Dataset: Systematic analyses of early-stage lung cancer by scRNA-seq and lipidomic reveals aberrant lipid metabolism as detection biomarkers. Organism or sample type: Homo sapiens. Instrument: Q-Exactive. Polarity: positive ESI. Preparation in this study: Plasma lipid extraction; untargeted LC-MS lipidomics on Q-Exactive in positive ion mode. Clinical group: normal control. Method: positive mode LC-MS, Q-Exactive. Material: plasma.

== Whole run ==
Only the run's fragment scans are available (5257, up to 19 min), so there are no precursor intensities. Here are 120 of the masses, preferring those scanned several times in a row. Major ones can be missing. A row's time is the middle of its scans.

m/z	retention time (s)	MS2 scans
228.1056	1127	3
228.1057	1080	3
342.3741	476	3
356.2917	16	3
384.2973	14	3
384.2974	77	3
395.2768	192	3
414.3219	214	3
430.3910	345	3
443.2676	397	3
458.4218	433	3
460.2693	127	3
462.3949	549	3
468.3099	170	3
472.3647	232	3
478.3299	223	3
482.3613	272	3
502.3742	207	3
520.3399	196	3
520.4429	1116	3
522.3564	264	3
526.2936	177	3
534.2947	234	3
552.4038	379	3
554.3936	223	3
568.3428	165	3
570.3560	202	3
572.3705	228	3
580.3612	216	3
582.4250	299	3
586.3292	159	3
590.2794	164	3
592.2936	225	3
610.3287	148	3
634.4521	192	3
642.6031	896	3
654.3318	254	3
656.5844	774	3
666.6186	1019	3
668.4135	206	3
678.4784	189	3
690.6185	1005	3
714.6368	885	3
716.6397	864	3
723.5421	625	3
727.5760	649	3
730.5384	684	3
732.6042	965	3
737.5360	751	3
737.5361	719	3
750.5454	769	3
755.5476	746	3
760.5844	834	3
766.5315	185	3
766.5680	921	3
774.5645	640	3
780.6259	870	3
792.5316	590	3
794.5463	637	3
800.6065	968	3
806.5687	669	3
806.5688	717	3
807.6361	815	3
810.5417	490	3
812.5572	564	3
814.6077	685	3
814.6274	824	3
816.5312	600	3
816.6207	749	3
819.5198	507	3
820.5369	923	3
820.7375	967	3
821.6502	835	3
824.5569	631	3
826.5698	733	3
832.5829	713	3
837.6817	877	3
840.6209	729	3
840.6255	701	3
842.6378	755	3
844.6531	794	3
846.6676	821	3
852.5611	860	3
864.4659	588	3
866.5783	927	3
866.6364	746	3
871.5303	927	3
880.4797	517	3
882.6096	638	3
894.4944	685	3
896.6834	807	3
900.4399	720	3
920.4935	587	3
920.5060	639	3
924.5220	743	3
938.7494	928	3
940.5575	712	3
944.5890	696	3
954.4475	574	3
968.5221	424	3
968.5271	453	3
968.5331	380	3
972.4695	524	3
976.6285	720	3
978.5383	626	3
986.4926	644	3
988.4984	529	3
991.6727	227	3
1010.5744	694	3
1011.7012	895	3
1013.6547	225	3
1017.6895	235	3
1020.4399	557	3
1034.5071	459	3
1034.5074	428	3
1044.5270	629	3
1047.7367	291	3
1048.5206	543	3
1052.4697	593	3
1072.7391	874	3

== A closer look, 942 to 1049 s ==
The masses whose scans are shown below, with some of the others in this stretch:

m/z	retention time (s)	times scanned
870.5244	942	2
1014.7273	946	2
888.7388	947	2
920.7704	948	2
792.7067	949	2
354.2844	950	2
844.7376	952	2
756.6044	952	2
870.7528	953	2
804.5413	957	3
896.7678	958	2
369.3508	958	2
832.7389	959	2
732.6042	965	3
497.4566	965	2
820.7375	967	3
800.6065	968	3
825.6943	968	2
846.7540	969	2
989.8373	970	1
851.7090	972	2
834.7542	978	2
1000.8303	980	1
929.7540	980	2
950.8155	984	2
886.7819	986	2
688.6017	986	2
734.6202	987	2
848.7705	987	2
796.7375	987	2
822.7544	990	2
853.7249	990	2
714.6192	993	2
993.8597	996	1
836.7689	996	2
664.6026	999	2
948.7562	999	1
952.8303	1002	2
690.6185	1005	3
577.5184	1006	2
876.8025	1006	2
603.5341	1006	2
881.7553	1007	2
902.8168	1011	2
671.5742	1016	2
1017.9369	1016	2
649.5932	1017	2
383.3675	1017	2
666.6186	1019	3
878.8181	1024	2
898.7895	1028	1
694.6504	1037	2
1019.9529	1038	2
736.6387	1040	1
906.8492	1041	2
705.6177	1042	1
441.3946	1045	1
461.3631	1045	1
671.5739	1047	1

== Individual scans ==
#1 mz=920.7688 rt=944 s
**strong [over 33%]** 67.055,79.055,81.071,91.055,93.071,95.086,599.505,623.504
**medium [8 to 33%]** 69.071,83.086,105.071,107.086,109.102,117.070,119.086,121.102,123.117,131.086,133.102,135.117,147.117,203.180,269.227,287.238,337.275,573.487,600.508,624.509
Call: The ion is C59H102NO6+. Likely class: Glycerolipids.
Fragment ions: 623.504: C41H67O4+; 599.505: C39H67O4+; 573.487: C37H65O4+; 337.275: C21H37O3+; 287.238: C20H31O+; 269.227: C20H29+; 203.180: C15H23+; 147.117: C11H15+; 135.117: C10H15+; 133.102: C10H13+; 131.086: C10H11+; 123.117: C9H15+; 121.102: C9H13+; 119.086: C9H11+; 117.070: C9H9+; 109.102: C8H13+; 107.086: C8H11+; 105.071: C8H9+; 95.086: C7H11+; 93.071: C7H9+; 91.055: C7H7+; 83.086: C6H11+; 81.071: C6H9+; 79.055: C6H7+; 69.071: C5H9+; 67.055: C5H7+

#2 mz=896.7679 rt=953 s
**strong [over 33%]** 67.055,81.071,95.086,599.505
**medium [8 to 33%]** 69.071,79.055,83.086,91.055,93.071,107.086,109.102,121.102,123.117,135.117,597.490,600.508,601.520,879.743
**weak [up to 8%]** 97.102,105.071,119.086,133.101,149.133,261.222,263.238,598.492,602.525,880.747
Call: Level 3: TG 54:6 | C57H98O6 | [M+NH4]+.
Fragment ions: 880.747: C56H98NO6+ (CH4 lost); 879.743: C57H99O6+ (NH3 lost); 601.520: C39H69O4+; 599.505: C39H67O4+; 597.490: C39H65O4+; 263.238: C18H31O+; 261.222: C18H29O+; 149.133: C11H17+; 135.117: C10H15+; 133.101: C10H13+; 123.117: C9H15+; 121.102: C9H13+; 119.086: C9H11+; 109.102: C8H13+; 107.086: C8H11+; 105.071: C8H9+; 97.102: C7H13+; 95.086: C7H11+; 93.071: C7H9+; 91.055: C7H7+; 83.086: C6H11+; 81.071: C6H9+; 79.055: C6H7+; 69.071: C5H9+; 67.055: C5H7+

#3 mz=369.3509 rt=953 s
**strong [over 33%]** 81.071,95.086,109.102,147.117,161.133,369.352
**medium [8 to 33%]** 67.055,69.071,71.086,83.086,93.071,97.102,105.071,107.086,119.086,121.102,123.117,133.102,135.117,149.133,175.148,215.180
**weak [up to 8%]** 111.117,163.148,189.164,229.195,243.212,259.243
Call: The ion is C27H45+. Likely class: Steroids and steroid derivatives.
Fragment ions: 369.352: C27H45+ (precursor); 259.243: C19H31+ (C8H14 lost); 243.212: C18H27+ (C9H18 lost); 229.195: C17H25+ (C10H20 lost); 215.180: C16H23+ (C11H22 lost); 189.164: C14H21+ (C13H24 lost); 175.148: C13H19+ (C14H26 lost); 163.148: C12H19+; 161.133: C12H17+; 149.133: C11H17+; 147.117: C11H15+; 135.117: C10H15+; 133.102: C10H13+; 123.117: C9H15+; 121.102: C9H13+; 119.086: C9H11+; 111.117: C8H15+; 109.102: C8H13+; 107.086: C8H11+; 105.071: C8H9+; 97.102: C7H13+; 95.086: C7H11+; 93.071: C7H9+; 83.086: C6H11+; 81.071: C6H9+; 71.086: C5H11+; 69.071: C5H9+; 67.055: C5H7+

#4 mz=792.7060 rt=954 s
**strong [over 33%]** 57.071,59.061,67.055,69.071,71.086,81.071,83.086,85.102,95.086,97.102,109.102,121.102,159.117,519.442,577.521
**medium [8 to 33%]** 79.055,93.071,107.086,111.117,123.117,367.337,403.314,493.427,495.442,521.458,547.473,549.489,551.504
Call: The ion is C49H94NO6+. Likely class: Glycerolipids.
Fragment ions: 577.521: C37H69O4+; 551.504: C35H67O4+; 549.489: C35H65O4+; 547.473: C35H63O4+; 521.458: C33H61O4+; 519.442: C33H59O4+; 495.442: C31H59O4+; 493.427: C31H57O4+; 367.337: C27H43+; 159.117: C12H15+; 123.117: C9H15+; 121.102: C9H13+; 111.117: C8H15+; 109.102: C8H13+; 107.086: C8H11+; 97.102: C7H13+; 95.086: C7H11+; 93.071: C7H9+; 85.102: C6H13+; 83.086: C6H11+; 81.071: C6H9+; 79.055: C6H7+; 71.086: C5H11+; 69.071: C5H9+; 67.055: C5H7+; 57.071: C4H9+

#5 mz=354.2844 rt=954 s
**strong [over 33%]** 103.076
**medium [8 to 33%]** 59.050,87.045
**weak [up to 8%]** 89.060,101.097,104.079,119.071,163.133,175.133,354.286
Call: Ion C17H40NO6+, likely [M+NH4]+ of C17H36O6; structure open. Likely class: Organooxygen compounds.
Fragment ions: 354.286: C17H40NO6+ (precursor); 175.133: C9H19O3+; 103.076: C5H11O2+; 87.045: C4H7O2+; 59.050: C3H7O+
Structure candidates for C17H36O6 [M+NH4]+, most likely first: CCCCOCCOCCOCOCCOCCOCCCC (42%); none of these (58%)

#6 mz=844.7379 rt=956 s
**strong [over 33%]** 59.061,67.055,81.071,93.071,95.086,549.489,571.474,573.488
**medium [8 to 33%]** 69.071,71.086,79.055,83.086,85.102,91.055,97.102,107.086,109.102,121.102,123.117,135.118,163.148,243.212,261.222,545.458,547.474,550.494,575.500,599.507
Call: Level 3: TG 50:4 | C53H94O6 | [M+NH4]+.
Fragment ions: 599.507: C39H67O4+; 573.488: C37H65O4+; 571.474: C37H63O4+; 549.489: C35H65O4+; 547.474: C35H63O4+; 545.458: C35H61O4+; 261.222: C18H29O+; 243.212: C18H27+; 163.148: C12H19+; 135.118: C10H15+; 123.117: C9H15+; 121.102: C9H13+; 109.102: C8H13+; 107.086: C8H11+; 97.102: C7H13+; 95.086: C7H11+; 93.071: C7H9+; 91.055: C7H7+; 85.102: C6H13+; 83.086: C6H11+; 81.071: C6H9+; 79.055: C6H7+; 71.086: C5H11+; 69.071: C5H9+; 67.055: C5H7+

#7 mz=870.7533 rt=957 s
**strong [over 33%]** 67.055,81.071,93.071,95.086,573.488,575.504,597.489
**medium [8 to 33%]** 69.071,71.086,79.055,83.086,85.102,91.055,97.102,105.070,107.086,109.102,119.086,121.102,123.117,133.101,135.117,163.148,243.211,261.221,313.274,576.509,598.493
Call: Level 3: TG 52:5 | C55H96O6 | [M+NH4]+.
Fragment ions: 597.489: C39H65O4+; 575.504: C37H67O4+; 573.488: C37H65O4+; 313.274: C19H37O3+; 261.221: C18H29O+; 243.211: C18H27+; 163.148: C12H19+; 135.117: C10H15+; 133.101: C10H13+; 123.117: C9H15+; 121.102: C9H13+; 119.086: C9H11+; 109.102: C8H13+; 107.086: C8H11+; 105.070: C8H9+; 97.102: C7H13+; 95.086: C7H11+; 93.071: C7H9+; 91.055: C7H7+; 85.102: C6H13+; 83.086: C6H11+; 81.071: C6H9+; 79.055: C6H7+; 71.086: C5H11+; 69.071: C5H9+; 67.055: C5H7+

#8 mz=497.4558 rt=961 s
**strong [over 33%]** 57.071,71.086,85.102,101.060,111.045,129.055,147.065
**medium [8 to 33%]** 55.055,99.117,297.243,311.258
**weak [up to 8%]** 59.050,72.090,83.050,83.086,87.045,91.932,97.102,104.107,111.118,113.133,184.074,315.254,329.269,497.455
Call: The ion is C31H61O4+. Likely class: Fatty Acyls.
Fragment ions: 497.455: C31H61O4+ (precursor); 311.258: C19H35O3+ (C12H26O lost); 297.243: C18H33O3+; 147.065: C6H11O4+; 129.055: C6H9O3+; 113.133: C8H17+; 111.045: C6H7O2+; 101.060: C5H9O2+; 99.117: C7H15+; 85.102: C6H13+; 83.050: C5H7O+; 71.086: C5H11+; 57.071: C4H9+; 55.055: C4H7+

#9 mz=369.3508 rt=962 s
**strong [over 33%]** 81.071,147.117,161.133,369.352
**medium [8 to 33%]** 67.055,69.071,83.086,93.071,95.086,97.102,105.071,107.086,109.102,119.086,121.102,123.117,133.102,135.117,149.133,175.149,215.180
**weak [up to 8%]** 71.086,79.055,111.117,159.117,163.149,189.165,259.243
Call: The ion is C27H45+. Likely class: Steroids and steroid derivatives.
Fragment ions: 369.352: C27H45+ (precursor); 259.243: C19H31+ (C8H14 lost); 215.180: C16H23+ (C11H22 lost); 189.165: C14H21+ (C13H24 lost); 175.149: C13H19+ (C14H26 lost); 163.149: C12H19+; 161.133: C12H17+; 159.117: C12H15+; 149.133: C11H17+; 147.117: C11H15+; 135.117: C10H15+; 133.102: C10H13+; 123.117: C9H15+; 121.102: C9H13+; 119.086: C9H11+; 111.117: C8H15+; 109.102: C8H13+; 107.086: C8H11+; 105.071: C8H9+; 97.102: C7H13+; 95.086: C7H11+; 93.071: C7H9+; 83.086: C6H11+; 81.071: C6H9+; 79.055: C6H7+; 71.086: C5H11+; 69.071: C5H9+; 67.055: C5H7+

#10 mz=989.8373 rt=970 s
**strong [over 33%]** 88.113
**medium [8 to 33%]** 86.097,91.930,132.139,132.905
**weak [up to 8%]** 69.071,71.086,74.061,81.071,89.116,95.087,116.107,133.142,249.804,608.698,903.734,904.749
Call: The ion is C63H109N2O6+. This ion alone may not settle the call.
Fragment ions: 132.139: C7H18NO+; 88.113: C5H14N+; 86.097: C5H12N+; 81.071: C6H9+; 74.061: C3H8NO+

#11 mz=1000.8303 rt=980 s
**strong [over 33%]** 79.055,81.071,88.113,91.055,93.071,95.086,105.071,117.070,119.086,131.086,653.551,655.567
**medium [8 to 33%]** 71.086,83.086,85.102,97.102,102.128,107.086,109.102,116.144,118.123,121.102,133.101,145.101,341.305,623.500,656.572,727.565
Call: The ion is C65H110NO6+. Likely class: Glycerolipids.
Fragment ions: 727.565: C49H75O4+; 655.567: C43H75O4+; 653.551: C43H73O4+; 341.305: C21H41O3+; 145.101: C11H13+; 133.101: C10H13+; 131.086: C10H11+; 121.102: C9H13+; 119.086: C9H11+; 117.070: C9H9+; 109.102: C8H13+; 107.086: C8H11+; 105.071: C8H9+; 97.102: C7H13+; 95.086: C7H11+; 93.071: C7H9+; 91.055: C7H7+; 85.102: C6H13+; 83.086: C6H11+; 81.071: C6H9+; 79.055: C6H7+; 71.086: C5H11+

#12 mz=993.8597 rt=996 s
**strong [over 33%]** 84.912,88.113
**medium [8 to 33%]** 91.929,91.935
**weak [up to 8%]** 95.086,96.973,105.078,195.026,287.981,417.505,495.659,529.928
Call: The ion is C63H113N2O6+. This ion alone may not settle the call.
Fragment ions: 95.086: C7H11+; 88.113: C5H14N+

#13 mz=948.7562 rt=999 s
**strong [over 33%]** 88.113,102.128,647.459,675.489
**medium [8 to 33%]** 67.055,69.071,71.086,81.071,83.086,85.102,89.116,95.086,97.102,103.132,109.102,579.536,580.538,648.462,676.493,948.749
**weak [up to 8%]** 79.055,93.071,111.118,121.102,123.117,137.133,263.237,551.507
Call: Low-mass fragments fit 109.102 C8H13+, 102.128 C6H16N+, 97.102 C7H13+, 95.086 C7H11+, 88.113 C5H14N+, 85.102 C6H13+, 83.086 C6H11+, 81.071 C6H9+, 71.086 C5H11+, 69.071 C5H9+, 67.055 C5H7+.

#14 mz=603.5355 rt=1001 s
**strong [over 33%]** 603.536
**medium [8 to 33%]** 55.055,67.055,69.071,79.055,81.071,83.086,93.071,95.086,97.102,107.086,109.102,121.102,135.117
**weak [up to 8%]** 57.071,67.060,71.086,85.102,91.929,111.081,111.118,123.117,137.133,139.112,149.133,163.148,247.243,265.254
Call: The ion is C39H71O4+. Likely class: Glycerolipids.
Fragment ions: 603.536: C39H71O4+ (precursor); 265.254: C18H33O+; 247.243: C18H31+; 163.148: C12H19+; 149.133: C11H17+; 139.112: C9H15O+; 135.117: C10H15+; 123.117: C9H15+; 121.102: C9H13+; 111.118: C8H15+; 109.102: C8H13+; 107.086: C8H11+; 97.102: C7H13+; 95.086: C7H11+; 93.071: C7H9+; 85.102: C6H13+; 83.086: C6H11+; 81.071: C6H9+; 79.055: C6H7+; 71.086: C5H11+; 69.071: C5H9+; 67.055: C5H7+; 57.071: C4H9+; 55.055: C4H7+

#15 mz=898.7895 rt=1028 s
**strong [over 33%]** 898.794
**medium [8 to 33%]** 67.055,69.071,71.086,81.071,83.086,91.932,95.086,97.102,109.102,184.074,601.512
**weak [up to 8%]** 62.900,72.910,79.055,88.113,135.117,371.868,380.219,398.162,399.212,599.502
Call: Low-mass fragments fit 109.102 C8H13+, 97.102 C7H13+, 95.086 C7H11+, 88.113 C5H14N+, 83.086 C6H11+, 81.071 C6H9+, 79.055 C6H7+, 71.086 C5H11+, 69.071 C5H9+, 67.055 C5H7+.

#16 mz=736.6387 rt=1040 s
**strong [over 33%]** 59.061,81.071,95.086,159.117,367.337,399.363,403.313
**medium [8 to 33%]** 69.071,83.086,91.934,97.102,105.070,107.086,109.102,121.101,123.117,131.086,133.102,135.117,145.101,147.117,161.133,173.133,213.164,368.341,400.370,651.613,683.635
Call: Low-mass fragments fit 109.102 C8H13+, 107.086 C8H11+, 105.070 C8H9+, 97.102 C7H13+, 95.086 C7H11+, 83.086 C6H11+, 81.071 C6H9+, 69.071 C5H9+, 59.061 C2H7N2+.

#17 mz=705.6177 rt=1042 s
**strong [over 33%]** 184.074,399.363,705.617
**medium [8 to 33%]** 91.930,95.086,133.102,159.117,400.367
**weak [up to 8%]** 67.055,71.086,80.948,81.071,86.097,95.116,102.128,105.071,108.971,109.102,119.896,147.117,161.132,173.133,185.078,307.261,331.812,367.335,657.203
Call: Low-mass fragments fit 95.086 C7H11+, 81.071 C6H9+.

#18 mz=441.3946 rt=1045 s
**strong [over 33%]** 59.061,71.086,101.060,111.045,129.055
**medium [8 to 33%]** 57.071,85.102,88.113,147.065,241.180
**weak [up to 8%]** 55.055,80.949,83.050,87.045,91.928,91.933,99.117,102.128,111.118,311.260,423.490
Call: Ion C27H53O4+, likely [M+H]+ of C27H52O4; structure open. Likely class: Fatty Acyls.
Fragment ions: 311.260: C19H35O3+ (C8H18O lost); 241.180: C14H25O3+; 147.065: C6H11O4+; 129.055: C6H9O3+; 111.045: C6H7O2+; 101.060: C5H9O2+; 85.102: C6H13+; 71.086: C5H11+; 57.071: C4H9+
Structure candidates for C27H52O4 [M+H]+, most likely first: CCCCCCCCCCCCCOC(=O)CCCCC(=O)OCCCCCCCC (in silico) (14%); none of these (86%)

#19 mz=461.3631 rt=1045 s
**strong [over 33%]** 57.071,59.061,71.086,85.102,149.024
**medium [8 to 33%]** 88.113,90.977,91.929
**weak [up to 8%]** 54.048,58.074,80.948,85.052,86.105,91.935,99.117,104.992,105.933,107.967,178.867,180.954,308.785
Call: Tentatively 2-O-(8-methylnonyl) 1-O-undecyl benzene-1,2-dicarboxylate, CCCCCCCCCCCOC(=O)c1ccccc1C(=O)OCCCCCCCC(C)C or a related isomer (C29H48O4, [M+H]+). A better scan would help confirm this.
Fragment ions: 149.024: C8H5O3+; 99.117: C7H15+; 85.102: C6H13+; 71.086: C5H11+; 57.071: C4H9+

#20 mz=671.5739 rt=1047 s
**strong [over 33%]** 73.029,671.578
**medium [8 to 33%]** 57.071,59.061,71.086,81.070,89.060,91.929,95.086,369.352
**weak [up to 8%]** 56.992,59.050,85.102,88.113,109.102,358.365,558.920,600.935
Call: Tentatively the lipid CE 18:2 (C45H76O2, [M+Na]+). A better scan would help confirm this.
Fragment ions: 671.578: C45H76NaO2+ (precursor); 109.102: C8H13+; 95.086: C7H11+; 85.102: C6H13+; 81.070: C6H9+; 73.029: C3H5O2+; 71.086: C5H11+; 59.050: C3H7O+; 57.071: C4H9+

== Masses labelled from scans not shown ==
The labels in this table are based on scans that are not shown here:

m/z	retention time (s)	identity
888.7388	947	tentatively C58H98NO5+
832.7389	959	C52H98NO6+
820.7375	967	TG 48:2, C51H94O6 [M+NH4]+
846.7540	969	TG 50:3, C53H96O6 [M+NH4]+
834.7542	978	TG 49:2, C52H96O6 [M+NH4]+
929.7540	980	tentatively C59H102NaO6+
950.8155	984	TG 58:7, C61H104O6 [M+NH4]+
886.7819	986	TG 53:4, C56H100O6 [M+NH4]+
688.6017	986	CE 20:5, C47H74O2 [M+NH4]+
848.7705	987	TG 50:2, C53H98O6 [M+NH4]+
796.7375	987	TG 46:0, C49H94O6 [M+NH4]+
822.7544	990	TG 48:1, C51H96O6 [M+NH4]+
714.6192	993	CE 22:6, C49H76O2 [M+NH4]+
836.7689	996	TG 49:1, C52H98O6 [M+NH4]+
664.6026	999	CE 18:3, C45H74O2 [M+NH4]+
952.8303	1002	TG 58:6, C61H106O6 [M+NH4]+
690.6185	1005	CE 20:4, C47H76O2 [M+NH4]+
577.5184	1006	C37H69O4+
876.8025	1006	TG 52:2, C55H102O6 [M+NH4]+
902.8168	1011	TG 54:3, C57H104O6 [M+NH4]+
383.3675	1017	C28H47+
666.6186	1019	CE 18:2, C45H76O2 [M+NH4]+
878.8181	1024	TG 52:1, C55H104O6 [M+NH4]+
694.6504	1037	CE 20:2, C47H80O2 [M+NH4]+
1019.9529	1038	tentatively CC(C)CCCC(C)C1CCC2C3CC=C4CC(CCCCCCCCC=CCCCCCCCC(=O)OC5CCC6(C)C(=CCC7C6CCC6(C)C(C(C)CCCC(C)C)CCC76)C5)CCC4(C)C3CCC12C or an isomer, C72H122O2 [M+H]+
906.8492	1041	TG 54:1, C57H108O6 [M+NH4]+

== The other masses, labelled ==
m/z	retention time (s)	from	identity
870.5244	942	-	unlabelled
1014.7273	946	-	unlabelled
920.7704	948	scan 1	C59H102NO6+
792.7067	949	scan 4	C49H94NO6+
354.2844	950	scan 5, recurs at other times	probably C17H36O6 [M+NH4]+ (perhaps background, or a peak's tail)
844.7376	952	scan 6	TG 50:4, C53H94O6 [M+NH4]+
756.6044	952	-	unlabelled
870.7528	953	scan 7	TG 52:5, C55H96O6 [M+NH4]+
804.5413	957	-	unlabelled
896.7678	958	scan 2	TG 54:6, C57H98O6 [M+NH4]+
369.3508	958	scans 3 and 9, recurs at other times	C27H45+ (perhaps background, or a peak's tail)
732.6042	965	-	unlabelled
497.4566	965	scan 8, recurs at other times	C31H61O4+ (perhaps background, or a peak's tail)
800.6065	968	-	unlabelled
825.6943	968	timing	probably [M+Na]+ of the molecule that gives 820.7375 (TG 48:2)
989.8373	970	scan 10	probably C63H109N2O6+
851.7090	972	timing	probably [M+Na]+ of the molecule that gives 846.7540 (TG 50:3)
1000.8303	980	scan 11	C65H110NO6+
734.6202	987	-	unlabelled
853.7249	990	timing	probably [M+Na]+ of the molecule that gives 848.7705 (TG 50:2)
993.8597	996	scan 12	probably C63H113N2O6+
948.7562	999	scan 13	unlabelled
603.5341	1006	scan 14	C39H71O4+
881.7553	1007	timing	probably [M+Na]+ of the molecule that gives 876.8025 (TG 52:2)
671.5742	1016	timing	probably [M+Na]+ of the molecule that gives 666.6186 (CE 18:2)
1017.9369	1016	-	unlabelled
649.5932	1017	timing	probably [M+H]+ of the molecule that gives 666.6186 (CE 18:2)
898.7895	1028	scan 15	unlabelled
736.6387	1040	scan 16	unlabelled
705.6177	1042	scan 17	unlabelled
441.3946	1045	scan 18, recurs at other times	probably C27H52O4 [M+H]+ (perhaps background, or a peak's tail)
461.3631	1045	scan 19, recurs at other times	tentatively 2-O-(8-methylnonyl) 1-O-undecyl benzene-1,2-dicarboxylate or an isomer, C29H48O4 [M+H]+, usually a lab contaminant (perhaps background, or a peak's tail)
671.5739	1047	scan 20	tentatively CE 18:2, C45H76O2 [M+Na]+

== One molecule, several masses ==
- At 967 s, 2 masses probably come from one molecule, TG 48:2 (C51H94O6): 820.7375 [M+NH4]+ and 825.6943 [M+Na]+.
- At 969 s, 2 masses probably come from one molecule, TG 50:3 (C53H96O6): 846.7540 [M+NH4]+ and 851.7090 [M+Na]+.
- At 987 s, 2 masses probably come from one molecule, TG 50:2 (C53H98O6): 848.7705 [M+NH4]+ and 853.7249 [M+Na]+.
- At 1006 s, 2 masses probably come from one molecule, TG 52:2 (C55H102O6): 876.8025 [M+NH4]+ and 881.7553 [M+Na]+.
- At 1019 s, 3 masses probably come from one molecule, CE 18:2 (C45H76O2): 666.6186 [M+NH4]+, 649.5932 [M+H]+ and 671.5742 [M+Na]+.